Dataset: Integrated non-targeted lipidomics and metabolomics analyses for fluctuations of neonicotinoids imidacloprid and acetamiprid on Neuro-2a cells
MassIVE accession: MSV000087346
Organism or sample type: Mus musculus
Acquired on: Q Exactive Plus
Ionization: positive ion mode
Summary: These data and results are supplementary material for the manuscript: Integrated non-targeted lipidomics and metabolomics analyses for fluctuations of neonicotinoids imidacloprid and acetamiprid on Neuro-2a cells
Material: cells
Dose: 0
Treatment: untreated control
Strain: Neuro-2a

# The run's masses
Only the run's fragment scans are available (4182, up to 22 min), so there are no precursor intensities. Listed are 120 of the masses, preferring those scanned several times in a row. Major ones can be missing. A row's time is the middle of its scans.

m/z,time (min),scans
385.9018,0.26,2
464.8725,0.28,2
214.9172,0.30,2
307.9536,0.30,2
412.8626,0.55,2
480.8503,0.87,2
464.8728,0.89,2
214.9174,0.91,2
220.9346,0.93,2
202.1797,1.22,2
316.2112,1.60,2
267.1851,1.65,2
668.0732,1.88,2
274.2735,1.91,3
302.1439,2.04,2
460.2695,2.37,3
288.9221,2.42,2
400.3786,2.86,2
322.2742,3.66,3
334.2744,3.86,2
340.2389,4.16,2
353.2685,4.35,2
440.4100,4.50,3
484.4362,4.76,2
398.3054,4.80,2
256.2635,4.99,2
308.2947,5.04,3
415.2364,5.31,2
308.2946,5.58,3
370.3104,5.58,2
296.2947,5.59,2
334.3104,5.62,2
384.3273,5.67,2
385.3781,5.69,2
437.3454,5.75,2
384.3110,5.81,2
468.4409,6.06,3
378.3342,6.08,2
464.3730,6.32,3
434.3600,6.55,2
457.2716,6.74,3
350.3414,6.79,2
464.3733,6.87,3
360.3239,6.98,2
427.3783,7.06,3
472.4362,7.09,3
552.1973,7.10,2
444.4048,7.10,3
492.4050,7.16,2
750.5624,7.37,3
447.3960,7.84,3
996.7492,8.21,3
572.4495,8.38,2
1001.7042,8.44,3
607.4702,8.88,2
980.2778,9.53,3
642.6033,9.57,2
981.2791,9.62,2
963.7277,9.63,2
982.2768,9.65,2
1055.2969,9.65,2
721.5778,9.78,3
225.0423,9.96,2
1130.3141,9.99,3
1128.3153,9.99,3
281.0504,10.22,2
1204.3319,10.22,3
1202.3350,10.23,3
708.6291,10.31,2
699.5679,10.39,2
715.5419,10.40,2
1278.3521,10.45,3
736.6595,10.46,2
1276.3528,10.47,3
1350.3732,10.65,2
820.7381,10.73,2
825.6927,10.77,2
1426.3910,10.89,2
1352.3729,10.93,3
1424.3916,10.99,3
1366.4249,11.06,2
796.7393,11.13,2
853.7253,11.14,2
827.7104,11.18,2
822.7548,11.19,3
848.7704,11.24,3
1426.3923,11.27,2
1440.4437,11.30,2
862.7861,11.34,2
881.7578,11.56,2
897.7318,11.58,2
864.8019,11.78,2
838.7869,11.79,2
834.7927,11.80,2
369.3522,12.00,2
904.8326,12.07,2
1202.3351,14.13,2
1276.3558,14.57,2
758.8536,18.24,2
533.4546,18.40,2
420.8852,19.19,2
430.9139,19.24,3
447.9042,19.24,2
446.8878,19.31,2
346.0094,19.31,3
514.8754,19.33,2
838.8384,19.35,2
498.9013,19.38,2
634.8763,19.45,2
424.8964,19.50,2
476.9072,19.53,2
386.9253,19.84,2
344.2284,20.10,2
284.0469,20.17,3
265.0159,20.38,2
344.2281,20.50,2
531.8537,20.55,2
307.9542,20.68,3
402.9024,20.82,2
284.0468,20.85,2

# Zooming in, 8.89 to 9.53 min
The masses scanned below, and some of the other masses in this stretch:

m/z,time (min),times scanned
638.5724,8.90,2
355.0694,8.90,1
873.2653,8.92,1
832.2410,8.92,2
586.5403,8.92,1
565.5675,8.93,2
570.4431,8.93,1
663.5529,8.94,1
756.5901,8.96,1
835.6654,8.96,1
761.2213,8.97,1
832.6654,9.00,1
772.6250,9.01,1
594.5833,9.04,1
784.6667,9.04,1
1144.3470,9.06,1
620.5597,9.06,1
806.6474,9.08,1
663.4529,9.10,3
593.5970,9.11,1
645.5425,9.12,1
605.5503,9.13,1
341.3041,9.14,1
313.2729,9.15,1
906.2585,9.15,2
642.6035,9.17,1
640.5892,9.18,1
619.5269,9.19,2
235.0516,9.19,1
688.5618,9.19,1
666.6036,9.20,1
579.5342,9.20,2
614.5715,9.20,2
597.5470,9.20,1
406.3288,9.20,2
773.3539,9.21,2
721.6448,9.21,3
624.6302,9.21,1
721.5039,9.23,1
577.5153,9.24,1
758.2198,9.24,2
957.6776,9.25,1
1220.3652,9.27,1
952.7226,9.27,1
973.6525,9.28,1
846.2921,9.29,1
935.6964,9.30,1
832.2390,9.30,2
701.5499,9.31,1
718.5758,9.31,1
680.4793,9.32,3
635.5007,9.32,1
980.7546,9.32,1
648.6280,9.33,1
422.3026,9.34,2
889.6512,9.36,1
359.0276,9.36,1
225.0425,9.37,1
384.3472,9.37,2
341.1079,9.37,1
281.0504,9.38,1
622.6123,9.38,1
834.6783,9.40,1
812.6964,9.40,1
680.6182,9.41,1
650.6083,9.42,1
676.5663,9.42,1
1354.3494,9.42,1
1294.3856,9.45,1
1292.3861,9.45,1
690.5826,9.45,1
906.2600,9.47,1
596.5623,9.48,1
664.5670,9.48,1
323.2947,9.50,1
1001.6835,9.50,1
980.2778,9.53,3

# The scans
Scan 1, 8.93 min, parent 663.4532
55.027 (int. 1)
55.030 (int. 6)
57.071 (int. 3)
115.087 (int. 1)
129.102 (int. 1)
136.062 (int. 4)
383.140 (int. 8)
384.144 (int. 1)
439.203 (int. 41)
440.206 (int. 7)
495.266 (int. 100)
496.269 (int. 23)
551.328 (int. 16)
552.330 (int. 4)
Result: [M+H]+ of C42H63O4P, probably Tris(2,4-di-tert-butylphenyl)phosphate, CC(C)(C)c1ccc(OP(=O)(Oc2ccc(C(C)(C)C)cc2C(C)(C)C)Oc2ccc(C(C)(C)C)cc2C(C)(C)C)c(C(C)(C)C)c1. Estimated probability 0.82.
Assigned peaks: 439.203 = C26H32O4P+ | 495.266 = C30H40O4P+ | 551.328 = C34H48O4P+
Candidates for C42H63O4P [M+H]+, with the chance of each: Tris(2,4-di-tert-butylphenyl)phosphate, CC(C)(C)c1ccc(OP(=O)(Oc2ccc(C(C)(C)C)cc2C(C)(C)C)Oc2ccc(C(C)(C)C)cc2C(C)(C)C)c(C(C)(C)C)c1, p=82% | something else, p=18%

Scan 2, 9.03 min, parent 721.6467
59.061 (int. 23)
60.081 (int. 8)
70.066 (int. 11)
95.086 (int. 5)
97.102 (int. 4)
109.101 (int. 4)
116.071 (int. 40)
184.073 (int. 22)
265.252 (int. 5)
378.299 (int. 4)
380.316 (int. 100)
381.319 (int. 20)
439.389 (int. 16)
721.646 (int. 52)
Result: Ranked ion formulas (unconfirmed): C44H85N2O5+, score 0.13. Fragments with one fitting formula: 116.071 C5H10NO2+, 70.066 C4H8N+, 60.081 C3H10N+, 59.061 C2H7N2+.

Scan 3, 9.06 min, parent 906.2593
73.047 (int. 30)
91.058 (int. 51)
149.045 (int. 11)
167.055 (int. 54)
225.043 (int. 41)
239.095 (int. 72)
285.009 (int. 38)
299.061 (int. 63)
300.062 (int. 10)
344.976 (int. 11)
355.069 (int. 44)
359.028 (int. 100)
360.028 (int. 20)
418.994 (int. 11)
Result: Likely siloxane background ion. Estimated probability 0.95.

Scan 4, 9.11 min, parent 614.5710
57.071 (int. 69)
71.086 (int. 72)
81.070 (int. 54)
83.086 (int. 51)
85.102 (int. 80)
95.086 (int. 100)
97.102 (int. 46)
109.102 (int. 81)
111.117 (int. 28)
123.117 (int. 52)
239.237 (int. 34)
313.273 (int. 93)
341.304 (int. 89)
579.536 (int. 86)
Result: DG 16:0_18:0, C37H72O5, [M+NH4]+; diacylglycerol by its class-specific fragments. Branching and the place of the chain on the backbone are not determined.
Assigned peaks: 57.071 = C4H9+ | 71.086 = C5H11+ | 81.070 = C6H9+ | 83.086 = C6H11+ | 85.102 = C6H13+ | 95.086 = C7H11+ | 97.102 = C7H13+ | 109.102 = C8H13+ | 111.117 = C8H15+ | 239.237 = C16H31O+ | 579.536 = C37H71O4+ loss of H2O + NH3

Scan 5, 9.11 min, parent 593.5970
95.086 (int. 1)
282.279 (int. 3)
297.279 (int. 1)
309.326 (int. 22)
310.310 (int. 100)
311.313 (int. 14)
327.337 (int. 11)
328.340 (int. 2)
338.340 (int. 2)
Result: Best ion formula, uncertain: C38H77N2O2+. The call may need more than this one scan.

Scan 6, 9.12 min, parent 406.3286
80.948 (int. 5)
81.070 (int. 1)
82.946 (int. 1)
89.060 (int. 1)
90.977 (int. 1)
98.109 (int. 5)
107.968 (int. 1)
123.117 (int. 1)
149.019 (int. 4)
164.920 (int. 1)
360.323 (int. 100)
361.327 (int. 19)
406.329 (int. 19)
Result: Ion formula C23H45NNaO3+; adduct and structure open. Another ion of the same compound would help confirm this. Estimated probability 0.97.
Assigned peaks: 360.323 = C22H43NNaO+ loss of CH2O2 | 406.329 = precursor

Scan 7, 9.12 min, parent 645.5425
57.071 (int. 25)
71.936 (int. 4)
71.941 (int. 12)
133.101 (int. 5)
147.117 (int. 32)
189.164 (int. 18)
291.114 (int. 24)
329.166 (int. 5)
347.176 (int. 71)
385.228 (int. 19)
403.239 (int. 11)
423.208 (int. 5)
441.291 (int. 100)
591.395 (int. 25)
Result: Ion formula C39H74NaO5+; adduct and structure open. Another ion of the same compound would help confirm this.

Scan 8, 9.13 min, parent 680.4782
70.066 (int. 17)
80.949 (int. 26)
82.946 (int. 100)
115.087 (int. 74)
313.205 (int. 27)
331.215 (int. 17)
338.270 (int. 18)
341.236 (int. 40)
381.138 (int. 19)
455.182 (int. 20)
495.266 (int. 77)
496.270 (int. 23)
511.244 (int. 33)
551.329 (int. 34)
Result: Fragments with one fitting formula: 115.087 C5H11N2O+, 70.066 C4H8N+.

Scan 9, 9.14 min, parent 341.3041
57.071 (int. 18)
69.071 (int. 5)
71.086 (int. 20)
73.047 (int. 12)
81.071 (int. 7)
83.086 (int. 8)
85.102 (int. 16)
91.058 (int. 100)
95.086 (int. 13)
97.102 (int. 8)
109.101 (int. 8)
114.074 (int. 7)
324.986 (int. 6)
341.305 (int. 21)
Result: Ion formula C21H41O3+; adduct and structure open. Possibly formed in the source. Some main peaks are unassigned, so the spectrum may be mixed.

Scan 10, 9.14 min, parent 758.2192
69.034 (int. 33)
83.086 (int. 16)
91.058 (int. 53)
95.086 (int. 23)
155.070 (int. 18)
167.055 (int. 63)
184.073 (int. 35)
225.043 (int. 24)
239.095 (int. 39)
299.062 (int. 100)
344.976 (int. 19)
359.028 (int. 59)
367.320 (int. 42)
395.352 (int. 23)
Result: Likely siloxane background ion. Estimated probability 0.95.

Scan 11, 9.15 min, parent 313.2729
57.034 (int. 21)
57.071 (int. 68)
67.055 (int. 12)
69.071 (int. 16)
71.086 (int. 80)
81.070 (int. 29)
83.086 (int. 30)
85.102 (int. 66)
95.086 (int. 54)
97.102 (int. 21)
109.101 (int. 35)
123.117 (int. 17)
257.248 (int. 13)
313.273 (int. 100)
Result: Ion formula C19H37O3+; adduct and structure open. Estimated probability 1.00.
Assigned peaks: 57.034 = C3H5O+ | 57.071 = C4H9+ | 67.055 = C5H7+ | 69.071 = C5H9+ | 71.086 = C5H11+ | 81.070 = C6H9+ | 83.086 = C6H11+ | 85.102 = C6H13+ | 95.086 = C7H11+ | 97.102 = C7H13+ | 109.101 = C8H13+ | 257.248 = C16H33O2+ loss of C3H4O | 313.273 = precursor

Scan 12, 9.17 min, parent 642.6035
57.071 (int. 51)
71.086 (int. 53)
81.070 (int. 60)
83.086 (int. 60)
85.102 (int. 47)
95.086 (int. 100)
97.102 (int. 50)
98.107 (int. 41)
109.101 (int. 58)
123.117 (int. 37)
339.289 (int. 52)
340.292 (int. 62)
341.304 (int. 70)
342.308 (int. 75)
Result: Best ion formula, uncertain: C39H80NO5+.
Assigned peaks: 57.071 = C4H9+ | 71.086 = C5H11+ | 81.070 = C6H9+ | 83.086 = C6H11+ | 85.102 = C6H13+ | 95.086 = C7H11+ | 97.102 = C7H13+ | 109.101 = C8H13+

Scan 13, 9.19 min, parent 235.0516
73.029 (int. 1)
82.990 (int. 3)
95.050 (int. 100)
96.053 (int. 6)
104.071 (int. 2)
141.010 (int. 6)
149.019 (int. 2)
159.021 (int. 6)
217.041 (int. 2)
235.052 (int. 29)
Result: Best ion formula, uncertain: C12H12O3P+.

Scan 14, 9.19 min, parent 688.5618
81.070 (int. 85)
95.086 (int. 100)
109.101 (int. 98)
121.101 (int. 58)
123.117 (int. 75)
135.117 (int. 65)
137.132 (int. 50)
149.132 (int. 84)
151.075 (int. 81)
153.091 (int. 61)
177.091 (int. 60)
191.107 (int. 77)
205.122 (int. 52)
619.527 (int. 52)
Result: Ranked ion formulas (unconfirmed): C41H74N3O5+, score 0.37. Fragments with one fitting formula: 149.132 C11H17+, 137.132 C10H17+, 135.117 C10H15+, 121.101 C9H13+, 109.101 C8H13+, 95.086 C7H11+, 81.070 C6H9+.

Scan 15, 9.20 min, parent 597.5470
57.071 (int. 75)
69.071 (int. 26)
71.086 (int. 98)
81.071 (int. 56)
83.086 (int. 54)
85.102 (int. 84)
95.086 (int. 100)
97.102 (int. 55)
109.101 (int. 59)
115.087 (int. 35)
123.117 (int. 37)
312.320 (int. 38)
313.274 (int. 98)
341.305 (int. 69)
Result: Elutes with scan 4, and the two masses fit one molecule, C37H72O5, as [M+NH4]+ there and [M+H]+ here. Likely the lipid MG 34:1;O (C37H72O5, [M+H]+). Estimated probability 0.75.
Assigned peaks: 57.071 = C4H9+ | 69.071 = C5H9+ | 71.086 = C5H11+ | 81.071 = C6H9+ | 83.086 = C6H11+ | 85.102 = C6H13+ | 95.086 = C7H11+ | 97.102 = C7H13+ | 109.101 = C8H13+ | 313.274 = C19H37O3+ | 341.305 = C21H41O3+

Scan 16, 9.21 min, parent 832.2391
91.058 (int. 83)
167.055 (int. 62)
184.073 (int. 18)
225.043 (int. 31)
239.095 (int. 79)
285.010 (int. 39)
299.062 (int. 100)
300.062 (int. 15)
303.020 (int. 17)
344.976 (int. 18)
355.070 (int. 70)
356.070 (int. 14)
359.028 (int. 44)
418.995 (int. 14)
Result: Likely siloxane background ion. Estimated probability 0.95.

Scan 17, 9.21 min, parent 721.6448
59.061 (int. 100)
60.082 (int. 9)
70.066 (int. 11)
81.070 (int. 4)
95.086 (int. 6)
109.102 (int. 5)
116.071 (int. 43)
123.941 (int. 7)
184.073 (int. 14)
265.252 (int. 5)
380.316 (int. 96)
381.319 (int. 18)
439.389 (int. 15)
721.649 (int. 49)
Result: Ranked ion formulas (unconfirmed): C44H85N2O5+, score 0.50. Fragments with one fitting formula: 116.071 C5H10NO2+, 95.086 C7H11+, 70.066 C4H8N+, 60.082 C3H10N+, 59.061 C2H7N2+.

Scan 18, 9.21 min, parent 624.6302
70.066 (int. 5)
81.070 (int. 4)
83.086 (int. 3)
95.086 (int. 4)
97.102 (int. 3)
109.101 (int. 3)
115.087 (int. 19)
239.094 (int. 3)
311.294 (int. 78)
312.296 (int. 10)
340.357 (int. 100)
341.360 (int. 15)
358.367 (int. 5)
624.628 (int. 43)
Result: Tentatively 2-[2-hydroxyethyl(octadecyl)amino]ethyl octadecanoate, CCCCCCCCCCCCCCCCCCN(CCO)CCOC(=O)CCCCCCCCCCCCCCCCC or a related isomer (C40H81NO3, [M+H]+). Estimated probability 0.68. Class: Fatty Acyls.
Assigned peaks: 70.066 = C4H8N+ | 95.086 = C7H11+ | 311.294 = C20H39O2+ | 340.357 = C22H46NO+ | 624.628 = precursor

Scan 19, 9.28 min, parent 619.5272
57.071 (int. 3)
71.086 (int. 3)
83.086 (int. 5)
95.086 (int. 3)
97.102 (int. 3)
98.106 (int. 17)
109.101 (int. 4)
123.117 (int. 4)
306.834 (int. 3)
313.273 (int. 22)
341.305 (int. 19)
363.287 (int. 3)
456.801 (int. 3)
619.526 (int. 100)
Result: Appears at about the same time as scan 4, and together they fit one molecule, C37H72O5, as [M+NH4]+ there and [M+Na]+ here. The ion is then C37H72NaO5+.

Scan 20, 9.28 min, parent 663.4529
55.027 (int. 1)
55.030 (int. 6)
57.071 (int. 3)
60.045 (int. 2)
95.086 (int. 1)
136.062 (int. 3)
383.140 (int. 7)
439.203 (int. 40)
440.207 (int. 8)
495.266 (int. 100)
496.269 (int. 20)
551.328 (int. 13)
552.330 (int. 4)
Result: [M+H]+ of C42H63O4P, probably Tris(2,4-di-tert-butylphenyl)phosphate, CC(C)(C)c1ccc(OP(=O)(Oc2ccc(C(C)(C)C)cc2C(C)(C)C)Oc2ccc(C(C)(C)C)cc2C(C)(C)C)c(C(C)(C)C)c1. Estimated probability 0.81.
Assigned peaks: 439.203 = C26H32O4P+ | 495.266 = C30H40O4P+ | 551.328 = C34H48O4P+
Candidates for C42H63O4P [M+H]+, with the chance of each: Tris(2,4-di-tert-butylphenyl)phosphate, CC(C)(C)c1ccc(OP(=O)(Oc2ccc(C(C)(C)C)cc2C(C)(C)C)Oc2ccc(C(C)(C)C)cc2C(C)(C)C)c(C(C)(C)C)c1, p=81% | something else, p=19%

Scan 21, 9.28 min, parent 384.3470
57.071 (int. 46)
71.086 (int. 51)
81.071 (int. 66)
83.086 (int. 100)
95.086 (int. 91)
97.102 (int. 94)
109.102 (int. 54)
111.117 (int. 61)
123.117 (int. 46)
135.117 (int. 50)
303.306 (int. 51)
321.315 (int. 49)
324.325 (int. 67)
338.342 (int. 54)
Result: Ion formula C23H46NO3+; adduct and structure open. Estimated probability 0.99.
Assigned peaks: 57.071 = C4H9+ | 71.086 = C5H11+ | 81.071 = C6H9+ | 83.086 = C6H11+ | 95.086 = C7H11+ | 97.102 = C7H13+ | 109.102 = C8H13+ | 111.117 = C8H15+ | 135.117 = C10H15+ | 303.306 = C22H39+ | 321.315 = C22H41O+ loss of CH5NO2 | 338.342 = C22H44NO+ loss of CH2O2

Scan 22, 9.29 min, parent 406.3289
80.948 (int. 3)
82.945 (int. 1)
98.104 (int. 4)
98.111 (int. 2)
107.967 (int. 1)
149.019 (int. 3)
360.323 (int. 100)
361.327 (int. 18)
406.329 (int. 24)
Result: Ion formula C23H45NNaO3+; adduct and structure open. Another ion of the same compound would help confirm this. Estimated probability 0.97.
Assigned peaks: 360.323 = C22H43NNaO+ loss of CH2O2 | 406.329 = precursor

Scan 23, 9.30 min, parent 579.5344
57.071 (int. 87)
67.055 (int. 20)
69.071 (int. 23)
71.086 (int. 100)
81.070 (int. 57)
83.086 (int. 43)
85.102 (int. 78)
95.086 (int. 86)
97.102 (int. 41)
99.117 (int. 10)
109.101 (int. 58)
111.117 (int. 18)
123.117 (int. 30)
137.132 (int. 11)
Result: Comes out with scan 4, and the two masses fit one molecule, C37H72O5, as [M+NH4]+ there and [M+H-H2O]+ here. That would make the ion C37H71O4+.
Assigned peaks: 57.071 = C4H9+ | 67.055 = C5H7+ | 69.071 = C5H9+ | 71.086 = C5H11+ | 81.070 = C6H9+ | 83.086 = C6H11+ | 85.102 = C6H13+ | 95.086 = C7H11+ | 97.102 = C7H13+ | 99.117 = C7H15+ | 109.101 = C8H13+ | 111.117 = C8H15+ | 137.132 = C10H17+

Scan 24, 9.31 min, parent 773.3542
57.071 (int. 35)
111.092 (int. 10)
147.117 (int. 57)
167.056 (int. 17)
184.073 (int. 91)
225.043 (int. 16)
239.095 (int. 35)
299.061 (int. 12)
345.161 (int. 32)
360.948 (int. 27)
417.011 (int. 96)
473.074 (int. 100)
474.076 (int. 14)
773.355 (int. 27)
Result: Fragments with one fitting formula: 147.117 C11H15+, 111.092 C6H11N2+, 57.071 C4H9+.

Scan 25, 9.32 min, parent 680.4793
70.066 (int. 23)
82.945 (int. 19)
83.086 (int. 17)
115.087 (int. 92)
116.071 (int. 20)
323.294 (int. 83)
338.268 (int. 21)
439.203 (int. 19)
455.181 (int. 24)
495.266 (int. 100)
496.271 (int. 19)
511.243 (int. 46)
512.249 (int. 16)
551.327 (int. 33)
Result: Best ion formula, uncertain: C42H67NO4P+. Another ion of the same compound would help confirm this.

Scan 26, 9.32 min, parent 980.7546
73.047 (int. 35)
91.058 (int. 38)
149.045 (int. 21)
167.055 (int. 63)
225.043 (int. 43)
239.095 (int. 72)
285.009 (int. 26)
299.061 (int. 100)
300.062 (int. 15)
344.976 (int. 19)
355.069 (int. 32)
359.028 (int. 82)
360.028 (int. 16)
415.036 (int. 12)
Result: Likely siloxane background ion. Estimated probability 0.95.

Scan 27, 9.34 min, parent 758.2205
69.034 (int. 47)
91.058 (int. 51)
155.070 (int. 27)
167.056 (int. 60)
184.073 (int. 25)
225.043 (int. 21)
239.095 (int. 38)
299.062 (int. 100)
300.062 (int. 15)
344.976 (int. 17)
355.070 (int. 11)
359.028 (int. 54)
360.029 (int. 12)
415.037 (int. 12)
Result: Likely siloxane background ion. Estimated probability 0.95.

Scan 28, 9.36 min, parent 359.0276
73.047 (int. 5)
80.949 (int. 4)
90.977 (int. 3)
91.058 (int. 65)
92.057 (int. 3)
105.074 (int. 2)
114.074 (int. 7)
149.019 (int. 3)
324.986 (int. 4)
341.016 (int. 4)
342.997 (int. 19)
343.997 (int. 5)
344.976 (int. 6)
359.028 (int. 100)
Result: Ranked ion formulas (unconfirmed): C10H15O12S+, score 0.29.

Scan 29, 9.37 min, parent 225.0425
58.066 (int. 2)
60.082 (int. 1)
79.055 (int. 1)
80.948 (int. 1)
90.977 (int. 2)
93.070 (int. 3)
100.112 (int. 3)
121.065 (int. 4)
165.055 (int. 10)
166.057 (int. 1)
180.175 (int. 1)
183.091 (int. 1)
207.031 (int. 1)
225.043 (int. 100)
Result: Fragments with one fitting formula: 93.070 C7H9+, 79.055 C6H7+.

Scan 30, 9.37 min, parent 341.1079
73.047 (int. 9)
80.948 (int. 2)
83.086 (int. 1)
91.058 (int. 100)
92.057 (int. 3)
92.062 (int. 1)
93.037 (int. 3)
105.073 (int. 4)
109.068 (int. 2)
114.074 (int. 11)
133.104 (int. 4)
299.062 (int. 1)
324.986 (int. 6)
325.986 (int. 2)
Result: Ranked ion formulas (unconfirmed): C15H22N2O3PS+, score 0.38.

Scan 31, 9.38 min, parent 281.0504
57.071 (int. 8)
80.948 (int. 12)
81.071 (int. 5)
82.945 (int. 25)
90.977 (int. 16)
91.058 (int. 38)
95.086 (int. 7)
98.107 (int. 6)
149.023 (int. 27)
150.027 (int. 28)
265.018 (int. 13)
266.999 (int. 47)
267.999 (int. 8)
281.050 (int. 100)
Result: Fragments with one fitting formula: 81.071 C6H9+, 57.071 C4H9+.

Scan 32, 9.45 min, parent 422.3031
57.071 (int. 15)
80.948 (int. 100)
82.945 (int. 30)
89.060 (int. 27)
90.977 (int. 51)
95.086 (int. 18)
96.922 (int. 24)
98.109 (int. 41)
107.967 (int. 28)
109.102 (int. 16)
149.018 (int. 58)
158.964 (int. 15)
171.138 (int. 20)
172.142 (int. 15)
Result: Fragments with one fitting formula: 109.102 C8H13+, 95.086 C7H11+, 89.060 C4H9O2+, 57.071 C4H9+.

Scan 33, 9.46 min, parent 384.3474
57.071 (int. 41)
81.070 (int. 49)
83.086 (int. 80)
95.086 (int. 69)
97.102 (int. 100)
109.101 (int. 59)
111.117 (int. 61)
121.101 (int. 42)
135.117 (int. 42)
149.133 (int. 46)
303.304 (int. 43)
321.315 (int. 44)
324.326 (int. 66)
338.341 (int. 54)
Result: C23H46NO3+; most likely C23H45NO3 as [M+H]+. No structure assigned. Estimated probability 0.96.
Assigned peaks: 57.071 = C4H9+ | 81.070 = C6H9+ | 83.086 = C6H11+ | 95.086 = C7H11+ | 97.102 = C7H13+ | 109.101 = C8H13+ | 111.117 = C8H15+ | 121.101 = C9H13+ | 135.117 = C10H15+ | 149.133 = C11H17+ | 321.315 = C22H41O+ loss of CH5NO2 | 324.326 = C21H42NO+ loss of C2H4O2

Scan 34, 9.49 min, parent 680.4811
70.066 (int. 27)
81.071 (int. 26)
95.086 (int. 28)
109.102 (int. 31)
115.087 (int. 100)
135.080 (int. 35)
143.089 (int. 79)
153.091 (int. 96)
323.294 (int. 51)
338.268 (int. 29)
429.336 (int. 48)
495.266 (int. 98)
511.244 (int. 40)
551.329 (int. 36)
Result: Best ion formula, uncertain: C42H67NO4P+. Another ion of the same compound would help confirm this.

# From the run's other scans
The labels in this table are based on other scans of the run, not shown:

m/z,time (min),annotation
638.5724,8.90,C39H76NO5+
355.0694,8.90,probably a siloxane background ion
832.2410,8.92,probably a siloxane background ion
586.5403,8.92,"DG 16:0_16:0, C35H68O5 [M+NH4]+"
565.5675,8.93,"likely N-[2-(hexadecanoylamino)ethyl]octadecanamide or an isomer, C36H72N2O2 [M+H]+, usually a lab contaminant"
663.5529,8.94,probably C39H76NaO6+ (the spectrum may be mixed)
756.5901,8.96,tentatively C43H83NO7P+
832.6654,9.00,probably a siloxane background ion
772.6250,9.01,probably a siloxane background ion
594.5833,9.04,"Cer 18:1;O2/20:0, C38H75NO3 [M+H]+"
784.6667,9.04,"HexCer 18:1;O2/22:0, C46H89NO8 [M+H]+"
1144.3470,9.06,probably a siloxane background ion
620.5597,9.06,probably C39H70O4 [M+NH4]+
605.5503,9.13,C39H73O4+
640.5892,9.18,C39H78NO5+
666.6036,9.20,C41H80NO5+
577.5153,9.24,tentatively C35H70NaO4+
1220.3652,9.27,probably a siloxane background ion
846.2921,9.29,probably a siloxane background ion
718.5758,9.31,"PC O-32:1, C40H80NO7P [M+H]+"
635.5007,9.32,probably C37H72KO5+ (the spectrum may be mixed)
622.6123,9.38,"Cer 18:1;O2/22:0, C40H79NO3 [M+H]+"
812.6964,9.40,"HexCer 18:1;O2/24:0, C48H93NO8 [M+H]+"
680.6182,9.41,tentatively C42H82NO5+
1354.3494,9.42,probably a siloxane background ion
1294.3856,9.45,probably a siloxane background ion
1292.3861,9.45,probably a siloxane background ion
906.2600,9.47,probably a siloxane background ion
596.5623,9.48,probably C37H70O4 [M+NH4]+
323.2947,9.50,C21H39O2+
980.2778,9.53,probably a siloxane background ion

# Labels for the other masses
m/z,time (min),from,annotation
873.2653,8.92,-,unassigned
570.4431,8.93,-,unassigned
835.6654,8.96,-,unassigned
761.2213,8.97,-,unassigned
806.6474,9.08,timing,probably [M+Na]+ of the molecule that gives 784.6667 (HexCer 18:1;O2/22:0)
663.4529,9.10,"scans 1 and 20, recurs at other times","likely Tris(2,4-di-tert-butylphenyl)phosphate, C42H63O4P [M+H]+, usually a lab contaminant (perhaps background, or a peak's tail)"
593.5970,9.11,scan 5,tentatively C38H77N2O2+
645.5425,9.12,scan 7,probably C39H74NaO5+
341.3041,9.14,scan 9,probably C21H41O3+ (the spectrum may be mixed)
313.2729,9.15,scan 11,C19H37O3+
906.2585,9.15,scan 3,probably a siloxane background ion
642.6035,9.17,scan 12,tentatively C39H80NO5+
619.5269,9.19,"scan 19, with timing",probably [M+Na]+ of the molecule that gives 597.5470 (likely MG 34:1;O)
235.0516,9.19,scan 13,tentatively C12H12O3P+
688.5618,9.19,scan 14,unassigned
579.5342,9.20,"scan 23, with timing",probably [M+H-H2O]+ of the molecule that gives 597.5470 (likely MG 34:1;O)
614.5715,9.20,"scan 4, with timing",probably [M+NH4]+ of the molecule that gives 597.5470 (likely MG 34:1;O)
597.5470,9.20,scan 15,"likely MG 34:1;O, C37H72O5 [M+H]+"
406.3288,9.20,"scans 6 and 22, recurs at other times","probably C23H45NNaO3+ (perhaps background, or a peak's tail)"
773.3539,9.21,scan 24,unassigned
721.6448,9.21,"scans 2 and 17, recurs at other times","unassigned (perhaps background, or a peak's tail)"
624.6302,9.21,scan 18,"tentatively 2-[2-hydroxyethyl(octadecyl)amino]ethyl octadecanoate or an isomer, C40H81NO3 [M+H]+, usually a lab contaminant"
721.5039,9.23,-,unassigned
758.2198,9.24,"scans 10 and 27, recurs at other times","probably a siloxane background ion (perhaps background, or a peak's tail)"
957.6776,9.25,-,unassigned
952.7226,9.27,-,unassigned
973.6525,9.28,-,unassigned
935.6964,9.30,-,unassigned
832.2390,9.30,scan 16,probably a siloxane background ion
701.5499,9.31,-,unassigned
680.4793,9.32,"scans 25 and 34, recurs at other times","tentatively C42H67NO4P+ (perhaps background, or a peak's tail)"
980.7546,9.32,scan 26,probably a siloxane background ion
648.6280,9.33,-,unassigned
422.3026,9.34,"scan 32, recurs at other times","unassigned (perhaps background, or a peak's tail)"
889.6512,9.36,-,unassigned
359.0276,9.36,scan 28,unassigned
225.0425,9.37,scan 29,unassigned
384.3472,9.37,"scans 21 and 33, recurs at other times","probably C23H45NO3 [M+H]+ (perhaps background, or a peak's tail)"
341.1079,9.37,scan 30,unassigned
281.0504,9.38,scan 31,unassigned
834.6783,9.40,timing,probably [M+Na]+ of the molecule that gives 812.6964 (HexCer 18:1;O2/24:0)
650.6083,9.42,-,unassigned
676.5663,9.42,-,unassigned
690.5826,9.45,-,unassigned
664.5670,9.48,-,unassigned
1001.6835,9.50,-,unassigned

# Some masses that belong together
- At 9.04 min, 2 masses probably come from one molecule, HexCer 18:1;O2/22:0 (C46H89NO8): 784.6667 [M+H]+ and 806.6474 [M+Na]+.
- At 9.20 min, 4 masses probably come from one molecule, likely MG 34:1;O (C37H72O5): 597.5470 [M+H]+, 619.5269 [M+Na]+, 614.5715 [M+NH4]+ and 579.5342 [M+H-H2O]+.
- At 9.40 min, 2 masses probably come from one molecule, HexCer 18:1;O2/24:0 (C48H93NO8): 812.6964 [M+H]+ and 834.6783 [M+Na]+.